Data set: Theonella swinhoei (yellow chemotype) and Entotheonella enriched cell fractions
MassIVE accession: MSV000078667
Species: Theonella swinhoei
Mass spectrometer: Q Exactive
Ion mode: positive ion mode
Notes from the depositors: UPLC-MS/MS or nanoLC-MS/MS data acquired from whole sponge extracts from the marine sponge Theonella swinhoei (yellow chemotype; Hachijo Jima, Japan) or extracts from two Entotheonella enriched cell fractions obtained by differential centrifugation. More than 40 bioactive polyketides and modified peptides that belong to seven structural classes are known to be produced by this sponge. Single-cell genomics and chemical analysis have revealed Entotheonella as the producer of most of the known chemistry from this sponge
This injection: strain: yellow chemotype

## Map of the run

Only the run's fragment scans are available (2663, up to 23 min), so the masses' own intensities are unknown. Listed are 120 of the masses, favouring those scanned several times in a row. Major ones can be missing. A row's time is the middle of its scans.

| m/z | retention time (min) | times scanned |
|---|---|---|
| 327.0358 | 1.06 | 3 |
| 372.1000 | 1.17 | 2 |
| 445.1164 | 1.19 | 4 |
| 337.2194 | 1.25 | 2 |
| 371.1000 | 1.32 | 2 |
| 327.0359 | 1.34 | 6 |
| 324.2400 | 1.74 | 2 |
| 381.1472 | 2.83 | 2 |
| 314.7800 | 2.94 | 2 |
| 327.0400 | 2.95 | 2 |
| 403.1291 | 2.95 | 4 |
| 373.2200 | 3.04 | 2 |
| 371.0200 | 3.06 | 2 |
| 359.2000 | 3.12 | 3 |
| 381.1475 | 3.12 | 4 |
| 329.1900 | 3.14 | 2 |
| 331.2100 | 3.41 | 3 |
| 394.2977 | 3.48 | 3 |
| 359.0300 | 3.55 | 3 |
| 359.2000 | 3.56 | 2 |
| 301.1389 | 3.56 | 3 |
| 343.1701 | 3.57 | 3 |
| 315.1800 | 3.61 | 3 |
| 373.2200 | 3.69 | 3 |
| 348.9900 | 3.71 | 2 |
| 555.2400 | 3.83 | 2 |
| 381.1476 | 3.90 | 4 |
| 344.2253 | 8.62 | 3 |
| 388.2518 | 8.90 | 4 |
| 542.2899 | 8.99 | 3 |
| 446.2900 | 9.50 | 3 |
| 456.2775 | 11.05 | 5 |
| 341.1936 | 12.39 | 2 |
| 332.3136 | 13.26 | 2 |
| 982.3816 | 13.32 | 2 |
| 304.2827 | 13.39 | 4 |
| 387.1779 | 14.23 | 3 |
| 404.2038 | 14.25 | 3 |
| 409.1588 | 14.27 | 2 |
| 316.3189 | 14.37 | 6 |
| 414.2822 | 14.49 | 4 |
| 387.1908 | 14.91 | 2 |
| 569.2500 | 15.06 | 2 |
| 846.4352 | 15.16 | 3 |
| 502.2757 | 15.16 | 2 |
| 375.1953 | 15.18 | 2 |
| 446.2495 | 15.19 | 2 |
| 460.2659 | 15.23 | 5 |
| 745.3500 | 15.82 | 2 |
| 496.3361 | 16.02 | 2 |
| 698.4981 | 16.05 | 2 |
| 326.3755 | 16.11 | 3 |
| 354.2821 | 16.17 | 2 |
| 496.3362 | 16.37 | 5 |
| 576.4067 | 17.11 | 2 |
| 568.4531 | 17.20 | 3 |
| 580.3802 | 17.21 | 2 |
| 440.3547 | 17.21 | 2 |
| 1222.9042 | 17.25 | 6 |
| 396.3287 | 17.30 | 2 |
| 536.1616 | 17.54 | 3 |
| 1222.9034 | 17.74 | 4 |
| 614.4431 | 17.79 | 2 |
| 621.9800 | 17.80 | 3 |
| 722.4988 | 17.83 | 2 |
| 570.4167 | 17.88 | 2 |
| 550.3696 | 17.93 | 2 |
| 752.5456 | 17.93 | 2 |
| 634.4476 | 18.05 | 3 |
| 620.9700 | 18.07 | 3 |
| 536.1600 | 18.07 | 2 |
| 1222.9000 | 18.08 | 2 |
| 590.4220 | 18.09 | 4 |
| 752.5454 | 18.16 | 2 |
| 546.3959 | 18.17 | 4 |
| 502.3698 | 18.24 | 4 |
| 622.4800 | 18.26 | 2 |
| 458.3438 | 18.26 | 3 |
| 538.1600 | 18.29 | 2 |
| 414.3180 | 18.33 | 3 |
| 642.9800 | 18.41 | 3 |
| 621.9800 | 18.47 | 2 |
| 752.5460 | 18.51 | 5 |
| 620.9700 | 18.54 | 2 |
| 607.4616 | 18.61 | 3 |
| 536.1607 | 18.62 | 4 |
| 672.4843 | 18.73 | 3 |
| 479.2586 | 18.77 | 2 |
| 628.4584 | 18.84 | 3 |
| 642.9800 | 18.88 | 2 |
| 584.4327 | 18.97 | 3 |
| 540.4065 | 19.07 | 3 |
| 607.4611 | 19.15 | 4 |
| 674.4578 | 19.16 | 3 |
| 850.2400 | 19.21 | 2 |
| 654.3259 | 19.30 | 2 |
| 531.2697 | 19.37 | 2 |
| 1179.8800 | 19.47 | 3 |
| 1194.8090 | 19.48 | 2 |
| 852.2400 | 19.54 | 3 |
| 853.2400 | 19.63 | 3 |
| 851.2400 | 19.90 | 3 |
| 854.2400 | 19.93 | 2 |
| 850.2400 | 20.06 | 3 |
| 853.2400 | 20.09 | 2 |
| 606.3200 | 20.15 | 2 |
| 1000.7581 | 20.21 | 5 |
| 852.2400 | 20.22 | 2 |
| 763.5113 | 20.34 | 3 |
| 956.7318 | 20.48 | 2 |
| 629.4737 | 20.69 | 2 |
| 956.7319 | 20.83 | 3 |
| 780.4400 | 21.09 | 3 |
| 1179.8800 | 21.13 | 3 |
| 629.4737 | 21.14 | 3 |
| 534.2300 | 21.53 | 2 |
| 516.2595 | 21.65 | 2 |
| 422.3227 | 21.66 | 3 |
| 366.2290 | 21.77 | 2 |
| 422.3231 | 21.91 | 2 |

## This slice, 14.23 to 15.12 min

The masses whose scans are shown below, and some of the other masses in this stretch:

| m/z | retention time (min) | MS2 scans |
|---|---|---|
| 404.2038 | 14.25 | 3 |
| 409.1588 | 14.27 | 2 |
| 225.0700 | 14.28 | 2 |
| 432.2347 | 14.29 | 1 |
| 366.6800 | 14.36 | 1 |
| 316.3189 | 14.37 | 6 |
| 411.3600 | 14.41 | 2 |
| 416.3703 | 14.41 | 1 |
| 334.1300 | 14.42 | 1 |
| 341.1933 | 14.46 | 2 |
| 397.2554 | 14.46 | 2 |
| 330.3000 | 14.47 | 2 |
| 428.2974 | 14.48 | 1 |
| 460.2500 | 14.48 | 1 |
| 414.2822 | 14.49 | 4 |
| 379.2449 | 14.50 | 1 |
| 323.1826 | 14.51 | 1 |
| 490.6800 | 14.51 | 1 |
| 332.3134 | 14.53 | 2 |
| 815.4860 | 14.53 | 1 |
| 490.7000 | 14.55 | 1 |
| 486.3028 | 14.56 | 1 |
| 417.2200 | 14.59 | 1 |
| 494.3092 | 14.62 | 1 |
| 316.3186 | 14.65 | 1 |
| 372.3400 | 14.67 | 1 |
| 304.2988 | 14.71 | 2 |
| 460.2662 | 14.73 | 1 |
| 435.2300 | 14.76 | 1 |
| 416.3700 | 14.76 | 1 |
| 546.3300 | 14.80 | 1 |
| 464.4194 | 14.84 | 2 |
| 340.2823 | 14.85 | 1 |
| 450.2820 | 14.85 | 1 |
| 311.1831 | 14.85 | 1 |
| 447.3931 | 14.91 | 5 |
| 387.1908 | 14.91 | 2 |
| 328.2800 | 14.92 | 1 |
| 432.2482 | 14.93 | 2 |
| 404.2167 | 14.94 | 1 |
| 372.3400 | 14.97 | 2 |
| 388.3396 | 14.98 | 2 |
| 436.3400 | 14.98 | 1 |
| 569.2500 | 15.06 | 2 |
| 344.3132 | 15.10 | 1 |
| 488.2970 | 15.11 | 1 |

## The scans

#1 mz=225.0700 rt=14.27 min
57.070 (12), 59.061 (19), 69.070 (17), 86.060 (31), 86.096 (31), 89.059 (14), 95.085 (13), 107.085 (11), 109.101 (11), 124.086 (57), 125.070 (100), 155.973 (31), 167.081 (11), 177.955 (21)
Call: Low-mass fragments fit 167.081 C8H11N2O2+, 125.070 C6H9N2O+, 109.101 C8H13+, 107.085 C8H11+, 95.085 C7H11+, 86.060 C4H8NO+, 69.070 C5H9+, 59.061 C2H7N2+.

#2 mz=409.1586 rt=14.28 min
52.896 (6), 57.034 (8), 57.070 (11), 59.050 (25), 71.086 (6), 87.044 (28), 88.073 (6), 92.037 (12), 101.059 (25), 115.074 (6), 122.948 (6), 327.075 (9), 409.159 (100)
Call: Best ion formula, uncertain: C22H26NaO6+. This scan alone may not settle the call. Confidence 0.77.
Peaks:
57.034 C3H5O+
57.070 C4H9+
59.050 C3H7O+
71.086 C5H11+
87.044 C4H7O2+
101.059 C5H9O2+
115.074 C6H11O2+
409.159 C22H26NaO6+ (precursor)

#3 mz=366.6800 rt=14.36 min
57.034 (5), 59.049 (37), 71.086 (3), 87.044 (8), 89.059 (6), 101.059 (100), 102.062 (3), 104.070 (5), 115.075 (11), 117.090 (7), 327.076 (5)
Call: Low-mass fragments fit 117.090 C6H13O2+, 115.075 C6H11O2+, 101.059 C5H9O2+, 89.059 C4H9O2+, 87.044 C4H7O2+, 59.049 C3H7O+.

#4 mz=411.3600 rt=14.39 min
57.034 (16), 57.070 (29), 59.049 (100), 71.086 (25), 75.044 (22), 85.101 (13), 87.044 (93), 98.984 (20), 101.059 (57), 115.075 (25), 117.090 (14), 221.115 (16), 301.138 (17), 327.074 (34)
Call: Low-mass fragments fit 117.090 C6H13O2+, 115.075 C6H11O2+, 101.059 C5H9O2+, 87.044 C4H7O2+, 85.101 C6H13+, 75.044 C3H7O2+, 71.086 C5H11+, 59.049 C3H7O+, 57.070 C4H9+.

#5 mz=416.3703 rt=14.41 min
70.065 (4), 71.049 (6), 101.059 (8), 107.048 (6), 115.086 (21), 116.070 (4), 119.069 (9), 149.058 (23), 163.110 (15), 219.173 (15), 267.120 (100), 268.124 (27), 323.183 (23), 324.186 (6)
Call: Low-mass fragments fit 119.069 C5H11O3+, 115.086 C5H11N2O+, 107.048 C7H7O+, 101.059 C5H9O2+, 71.049 C4H7O+.

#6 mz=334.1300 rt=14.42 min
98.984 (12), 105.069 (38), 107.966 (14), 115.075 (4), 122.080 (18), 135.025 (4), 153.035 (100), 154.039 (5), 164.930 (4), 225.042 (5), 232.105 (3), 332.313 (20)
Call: Candidate ion formulas, none certain: C14H24NO6S+, score 0.08. Low-mass fragments fit 122.080 C4H12NO3+, 105.069 C8H9+.

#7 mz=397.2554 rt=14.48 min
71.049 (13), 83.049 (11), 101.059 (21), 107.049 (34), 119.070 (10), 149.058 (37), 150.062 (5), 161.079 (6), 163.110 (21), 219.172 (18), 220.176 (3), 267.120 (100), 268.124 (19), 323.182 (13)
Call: [M+H]+ of C22H36O6, probably CC(C)(C)c1cc(CCC(=O)OCC(CO)(CO)CO)cc(C(C)(C)C)c1O. Confidence 0.70.
Possible structures for C22H36O6 [M+H]+ (probability):
CC(C)(C)c1cc(CCC(=O)OCC(CO)(CO)CO)cc(C(C)(C)C)c1O 0.70
CC(C)(C)c1cc(CCC(=O)C(O)C(CO)(CO)CO)cc(C(C)(C)C)c1O 0.03
none of these 0.27
Peaks:
71.049 C4H7O+
83.049 C5H7O+
101.059 C5H9O2+
107.049 C7H7O+ hydroxybenzyl
119.070 C5H11O3+ from *CC(CO)(CO)CO
149.058 C9H9O2+
161.079 C7H13O4+
163.110 C11H15O+
219.172 C15H23O+ from *Cc1cc(C(C)(C)C)c(O)c(C(C)(C)C)c1
267.120 C14H19O5+
323.182 C18H27O5+ (C4H10O lost)

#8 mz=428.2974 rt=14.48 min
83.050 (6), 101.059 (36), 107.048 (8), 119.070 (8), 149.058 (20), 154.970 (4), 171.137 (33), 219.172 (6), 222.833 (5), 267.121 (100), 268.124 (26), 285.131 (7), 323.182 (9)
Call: Candidate ion formulas, none certain: C23H42NO6+, score 0.22. Low-mass fragments fit 119.070 C5H11O3+, 107.048 C7H7O+, 101.059 C5H9O2+.

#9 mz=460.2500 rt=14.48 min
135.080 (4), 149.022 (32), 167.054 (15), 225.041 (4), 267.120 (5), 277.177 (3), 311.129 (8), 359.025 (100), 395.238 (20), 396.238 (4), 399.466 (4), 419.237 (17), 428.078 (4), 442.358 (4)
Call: Likely siloxane background ion. Confidence 0.95.

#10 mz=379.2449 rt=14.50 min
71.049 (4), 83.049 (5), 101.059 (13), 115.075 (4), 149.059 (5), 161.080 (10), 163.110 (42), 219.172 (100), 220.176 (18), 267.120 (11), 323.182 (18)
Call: Appears at about the same time as scan 7, and the two masses fit one molecule, C22H36O6, as [M+H]+ there and [M+H-H2O]+ here. So this ion is probably C22H35O5+.
Peaks:
71.049 C4H7O+
83.049 C5H7O+
101.059 C5H9O2+
115.075 C6H11O2+
149.059 C9H9O2+
161.080 C7H13O4+
163.110 C11H15O+
219.172 C15H23O+
267.120 C14H19O5+
323.182 C18H27O5+ (C4H8 lost)

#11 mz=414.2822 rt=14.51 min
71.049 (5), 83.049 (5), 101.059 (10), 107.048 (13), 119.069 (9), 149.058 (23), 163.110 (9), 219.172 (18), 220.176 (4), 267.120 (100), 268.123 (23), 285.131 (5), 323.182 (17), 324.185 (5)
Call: Comes out with scan 7, and together they fit one molecule, C22H36O6, as [M+H]+ there and [M+NH4]+ here. That would make the ion C22H40NO6+.

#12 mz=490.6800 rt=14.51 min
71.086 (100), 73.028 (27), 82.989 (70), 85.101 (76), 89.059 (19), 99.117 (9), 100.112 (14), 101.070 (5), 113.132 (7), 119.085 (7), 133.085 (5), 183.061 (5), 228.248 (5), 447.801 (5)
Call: Low-mass fragments fit 119.085 C9H11+, 113.132 C8H17+, 101.070 C4H9N2O+, 100.112 C6H14N+, 99.117 C7H15+, 89.059 C4H9O2+, 85.101 C6H13+, 73.028 C3H5O2+, 71.086 C5H11+. Commonly read as 89.059 (polyethylene glycol unit), though other structures fit.

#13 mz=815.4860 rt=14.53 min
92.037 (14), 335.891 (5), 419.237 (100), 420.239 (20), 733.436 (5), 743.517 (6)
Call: Comes out with scan 7, and together they fit one molecule, C22H36O6, as [M+H]+ there and [2M+Na]+ here. That would make the ion C44H72NaO12+.
Peaks:
419.237 C22H36NaO6+

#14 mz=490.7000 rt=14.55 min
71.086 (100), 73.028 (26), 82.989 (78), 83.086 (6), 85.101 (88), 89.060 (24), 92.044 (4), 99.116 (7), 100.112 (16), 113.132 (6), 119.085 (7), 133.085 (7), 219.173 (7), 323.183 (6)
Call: Low-mass fragments fit 133.085 C6H13O3+, 119.085 C9H11+, 113.132 C8H17+, 100.112 C6H14N+, 99.116 C7H15+, 89.060 C4H9O2+, 85.101 C6H13+, 83.086 C6H11+, 73.028 C3H5O2+, 71.086 C5H11+. Commonly read as 89.060 (polyethylene glycol unit), though other structures fit.

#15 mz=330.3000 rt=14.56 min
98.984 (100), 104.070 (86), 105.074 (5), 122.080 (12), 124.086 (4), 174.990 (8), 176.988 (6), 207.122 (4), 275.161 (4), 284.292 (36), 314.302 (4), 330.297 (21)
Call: Low-mass fragments fit 122.080 C4H12NO3+, 104.070 C4H10NO2+.

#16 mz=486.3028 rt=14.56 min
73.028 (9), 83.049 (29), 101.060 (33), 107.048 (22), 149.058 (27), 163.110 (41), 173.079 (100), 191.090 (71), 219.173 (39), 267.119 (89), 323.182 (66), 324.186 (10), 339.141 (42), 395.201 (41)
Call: C25H44NO8+; most likely C25H40O8 as [M+NH4]+. No structure assigned. Confidence 0.76.
Peaks:
73.028 C3H5O2+
83.049 C5H7O+
101.060 C5H9O2+
107.048 C7H7O+
149.058 C9H9O2+
163.110 C11H15O+
173.079 C8H13O4+
191.090 C8H15O5+
219.173 C15H23O+
323.182 C18H27O5+

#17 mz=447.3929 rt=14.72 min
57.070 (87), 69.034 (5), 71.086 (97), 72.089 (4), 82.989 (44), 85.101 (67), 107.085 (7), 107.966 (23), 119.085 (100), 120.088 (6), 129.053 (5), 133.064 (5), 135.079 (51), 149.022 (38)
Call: C26H56O3P+; most likely C26H55O3P as [M+H]+. No structure assigned. This scan alone may not settle the call. Confidence 0.78.
Possible structures for C26H55O3P [M+H]+ (probability):
ditridecyl hydrogen phosphite, CCCCCCCCCCCCCOP(O)OCCCCCCCCCCCCC 0.29
bis(11-methyldodecyl) hydrogen phosphite, CC(C)CCCCCCCCCCOP(O)OCCCCCCCCCCC(C)C 0.06
octyl bis(3,5,5-trimethylhexyl) phosphite, CCCCCCCCOP(OCCC(C)CC(C)(C)C)OCCC(C)CC(C)(C)C 0.03
decyl dioctyl phosphite, CCCCCCCCCCOP(OCCCCCCCC)OCCCCCCCC 0.03
CC(C)CCCCCCCOP(OCCCCCC(C)C)OCCCCCC(C)C (in silico) 0.03
none of these 0.56
Peaks:
57.070 C4H9+
71.086 C5H11+
82.989 H4O3P+
85.101 C6H13+
107.085 C8H11+
119.085 C9H11+

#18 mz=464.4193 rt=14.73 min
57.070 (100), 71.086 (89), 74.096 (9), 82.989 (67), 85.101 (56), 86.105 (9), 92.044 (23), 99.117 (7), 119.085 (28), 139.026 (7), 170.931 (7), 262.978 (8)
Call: Low-mass fragments fit 119.085 C9H11+, 99.117 C7H15+, 85.101 C6H13+, 74.096 C4H12N+, 71.086 C5H11+.

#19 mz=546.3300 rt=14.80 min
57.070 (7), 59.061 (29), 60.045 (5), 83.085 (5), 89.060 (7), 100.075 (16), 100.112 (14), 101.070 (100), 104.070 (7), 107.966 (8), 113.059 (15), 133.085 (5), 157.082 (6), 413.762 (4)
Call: Low-mass fragments fit 133.085 C6H13O3+, 113.059 C6H9O2+, 104.070 C4H10NO2+, 101.070 C4H9N2O+, 100.112 C6H14N+, 100.075 C5H10NO+, 89.060 C4H9O2+, 59.061 C2H7N2+.

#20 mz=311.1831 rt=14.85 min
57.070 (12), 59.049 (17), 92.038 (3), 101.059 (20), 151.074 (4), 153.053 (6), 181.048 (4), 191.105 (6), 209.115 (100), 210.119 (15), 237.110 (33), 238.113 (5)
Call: Best ion formula, uncertain: C17H27O5+. This spectrum alone may not be enough to confirm it. Confidence 0.69.
Peaks:
57.070 C4H9+
59.049 C3H7O+
101.059 C5H9O2+
151.074 C9H11O2+
153.053 C8H9O3+
181.048 C9H9O4+
191.105 C12H15O2+
209.115 C12H17O3+
237.110 C13H17O4+ (C4H10O lost)

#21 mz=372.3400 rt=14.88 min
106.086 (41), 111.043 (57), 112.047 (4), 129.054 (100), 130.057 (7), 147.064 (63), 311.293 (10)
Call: Low-mass fragments fit 129.054 C6H9O3+, 111.043 C6H7O2+, 106.086 C4H12NO2+.

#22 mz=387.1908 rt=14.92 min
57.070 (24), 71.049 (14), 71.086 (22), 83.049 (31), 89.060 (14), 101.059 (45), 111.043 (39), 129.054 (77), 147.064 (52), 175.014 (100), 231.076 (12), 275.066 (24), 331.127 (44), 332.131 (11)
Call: Candidate ion formulas, none certain: C19H32O6P+, score 0.20. Low-mass fragments fit 129.054 C6H9O3+, 111.043 C6H7O2+, 101.059 C5H9O2+, 89.060 C4H9O2+, 83.049 C5H7O+, 71.086 C5H11+, 71.049 C4H7O+, 57.070 C4H9+.

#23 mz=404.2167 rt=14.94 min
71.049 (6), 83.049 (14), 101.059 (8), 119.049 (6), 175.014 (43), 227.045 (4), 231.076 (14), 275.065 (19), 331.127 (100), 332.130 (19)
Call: Likely metal adduct ion. Confidence 0.57.

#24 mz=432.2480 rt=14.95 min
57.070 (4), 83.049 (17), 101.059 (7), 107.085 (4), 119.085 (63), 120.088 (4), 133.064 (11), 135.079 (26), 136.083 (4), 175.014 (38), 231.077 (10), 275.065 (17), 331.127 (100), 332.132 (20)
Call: Candidate ion formulas, none certain: C21H39NO6P+, score 0.39. Low-mass fragments fit 119.085 C9H11+, 101.059 C5H9O2+, 83.049 C5H7O+.

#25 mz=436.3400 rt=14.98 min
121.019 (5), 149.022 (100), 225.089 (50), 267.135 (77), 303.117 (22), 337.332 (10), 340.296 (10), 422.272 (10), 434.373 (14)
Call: Best ion formula, uncertain: C26H46NO4+. This scan alone may not settle the call.

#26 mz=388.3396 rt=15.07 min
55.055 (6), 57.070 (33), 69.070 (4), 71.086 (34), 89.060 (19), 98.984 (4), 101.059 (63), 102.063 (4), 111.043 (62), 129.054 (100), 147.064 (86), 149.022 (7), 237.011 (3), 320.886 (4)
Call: [M+NH4]+ of C22H42O4, probably Di(2-ethylhexyl) adipate, CCCCC(CC)COC(=O)CCCCC(=O)OCC(CC)CCCC. Confidence 0.77.
Possible structures for C22H42O4 [M+NH4]+ (probability):
Di(2-ethylhexyl) adipate, CCCCC(CC)COC(=O)CCCCC(=O)OCC(CC)CCCC 0.77
none of these 0.23
Peaks:
55.055 C4H7+
57.070 C4H9+ from *CCCC
71.086 C5H11+
101.059 C5H9O2+
111.043 C6H7O2+
129.054 C6H9O3+
147.064 C6H11O4+

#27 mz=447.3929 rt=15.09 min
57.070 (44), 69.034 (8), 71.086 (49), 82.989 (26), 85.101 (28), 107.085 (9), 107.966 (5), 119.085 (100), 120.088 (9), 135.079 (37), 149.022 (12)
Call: C26H56O3P+; most likely C26H55O3P as [M+H]+. No structure assigned. This scan alone may not settle the call. Confidence 0.79.
Possible structures for C26H55O3P [M+H]+ (probability):
ditridecyl hydrogen phosphite, CCCCCCCCCCCCCOP(O)OCCCCCCCCCCCCC 0.29
bis(11-methyldodecyl) hydrogen phosphite, CC(C)CCCCCCCCCCOP(O)OCCCCCCCCCCC(C)C 0.06
octyl bis(3,5,5-trimethylhexyl) phosphite, CCCCCCCCOP(OCCC(C)CC(C)(C)C)OCCC(C)CC(C)(C)C 0.03
decyl dioctyl phosphite, CCCCCCCCCCOP(OCCCCCCCC)OCCCCCCCC 0.03
CC(C)CCCCCCCOP(OCCCCCC(C)C)OCCCCCC(C)C (in silico) 0.03
none of these 0.56
Peaks:
57.070 C4H9+
71.086 C5H11+
82.989 H4O3P+
85.101 C6H13+
107.085 C8H11+
119.085 C9H11+

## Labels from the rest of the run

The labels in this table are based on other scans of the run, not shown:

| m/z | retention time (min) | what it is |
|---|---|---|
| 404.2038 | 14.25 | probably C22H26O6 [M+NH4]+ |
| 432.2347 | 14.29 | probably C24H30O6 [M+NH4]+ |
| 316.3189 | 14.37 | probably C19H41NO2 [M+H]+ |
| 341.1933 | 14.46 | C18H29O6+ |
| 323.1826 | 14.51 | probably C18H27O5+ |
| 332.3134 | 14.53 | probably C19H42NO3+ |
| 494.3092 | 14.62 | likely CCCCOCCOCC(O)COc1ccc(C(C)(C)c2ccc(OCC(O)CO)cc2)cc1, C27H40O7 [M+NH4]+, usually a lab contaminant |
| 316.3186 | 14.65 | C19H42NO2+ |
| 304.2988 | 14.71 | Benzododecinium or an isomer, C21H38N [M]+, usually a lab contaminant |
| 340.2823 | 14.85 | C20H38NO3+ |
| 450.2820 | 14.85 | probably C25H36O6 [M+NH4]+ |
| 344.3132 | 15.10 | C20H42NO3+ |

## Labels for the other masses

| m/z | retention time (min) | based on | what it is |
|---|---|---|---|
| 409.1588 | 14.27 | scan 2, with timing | probably [M+Na]+ of the molecule that gives 404.2038 (C22H26O6) |
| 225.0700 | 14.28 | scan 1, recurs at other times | unknown (perhaps background, or a peak's tail) |
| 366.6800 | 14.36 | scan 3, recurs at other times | unknown (perhaps background, or a peak's tail) |
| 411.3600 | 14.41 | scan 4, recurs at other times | unknown (perhaps background, or a peak's tail) |
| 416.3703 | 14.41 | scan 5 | unknown |
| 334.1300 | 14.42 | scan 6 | unknown |
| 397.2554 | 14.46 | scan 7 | likely CC(C)(C)c1cc(CCC(=O)OCC(CO)(CO)CO)cc(C(C)(C)C)c1O, C22H36O6 [M+H]+, usually a lab contaminant |
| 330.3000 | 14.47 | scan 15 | unknown |
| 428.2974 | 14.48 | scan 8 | unknown |
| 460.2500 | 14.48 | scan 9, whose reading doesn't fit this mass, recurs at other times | unknown (perhaps background, or a peak's tail) |
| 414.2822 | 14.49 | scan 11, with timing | probably [M+NH4]+ of the molecule that gives 397.2554 (C22H36O6), usually a lab contaminant |
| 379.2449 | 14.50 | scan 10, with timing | probably [M+H-H2O]+ of the molecule that gives 397.2554 (C22H36O6), usually a lab contaminant |
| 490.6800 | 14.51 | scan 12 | unknown |
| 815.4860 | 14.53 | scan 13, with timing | probably [2M+Na]+ of the molecule that gives 397.2554 (C22H36O6), usually a lab contaminant |
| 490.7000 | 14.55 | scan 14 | unknown |
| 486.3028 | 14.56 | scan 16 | probably C25H40O8 [M+NH4]+ |
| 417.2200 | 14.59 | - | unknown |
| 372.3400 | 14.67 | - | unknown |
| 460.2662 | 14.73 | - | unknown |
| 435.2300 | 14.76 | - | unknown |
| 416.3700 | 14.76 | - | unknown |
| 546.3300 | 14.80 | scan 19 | unknown |
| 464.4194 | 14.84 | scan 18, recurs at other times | unknown (perhaps background, or a peak's tail) |
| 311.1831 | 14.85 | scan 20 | tentatively C17H27O5+ |
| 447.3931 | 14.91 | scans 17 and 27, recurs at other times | probably C26H55O3P [M+H]+ (perhaps background, or a peak's tail) |
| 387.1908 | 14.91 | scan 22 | unknown |
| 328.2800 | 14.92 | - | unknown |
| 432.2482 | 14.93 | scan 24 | unknown |
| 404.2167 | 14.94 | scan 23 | probably a metal adduct ion |
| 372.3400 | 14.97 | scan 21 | unknown |
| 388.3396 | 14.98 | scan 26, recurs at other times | likely Di(2-ethylhexyl) adipate, C22H42O4 [M+NH4]+, usually a lab contaminant (perhaps background, or a peak's tail) |
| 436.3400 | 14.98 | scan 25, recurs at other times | tentatively C26H46NO4+ (perhaps background, or a peak's tail) |
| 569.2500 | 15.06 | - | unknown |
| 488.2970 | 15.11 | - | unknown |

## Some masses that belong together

- At 14.25 min, 2 masses probably come from one molecule, C22H26O6: 404.2038 [M+NH4]+ and 409.1588 [M+Na]+.
- At 14.46 min, 4 masses probably come from one molecule, likely CC(C)(C)c1cc(CCC(=O)OCC(CO)(CO)CO)cc(C(C)(C)C)c1O (C22H36O6), usually a lab contaminant: 397.2554 [M+H]+, 414.2822 [M+NH4]+, 379.2449 [M+H-H2O]+ and 815.4860 [2M+Na]+.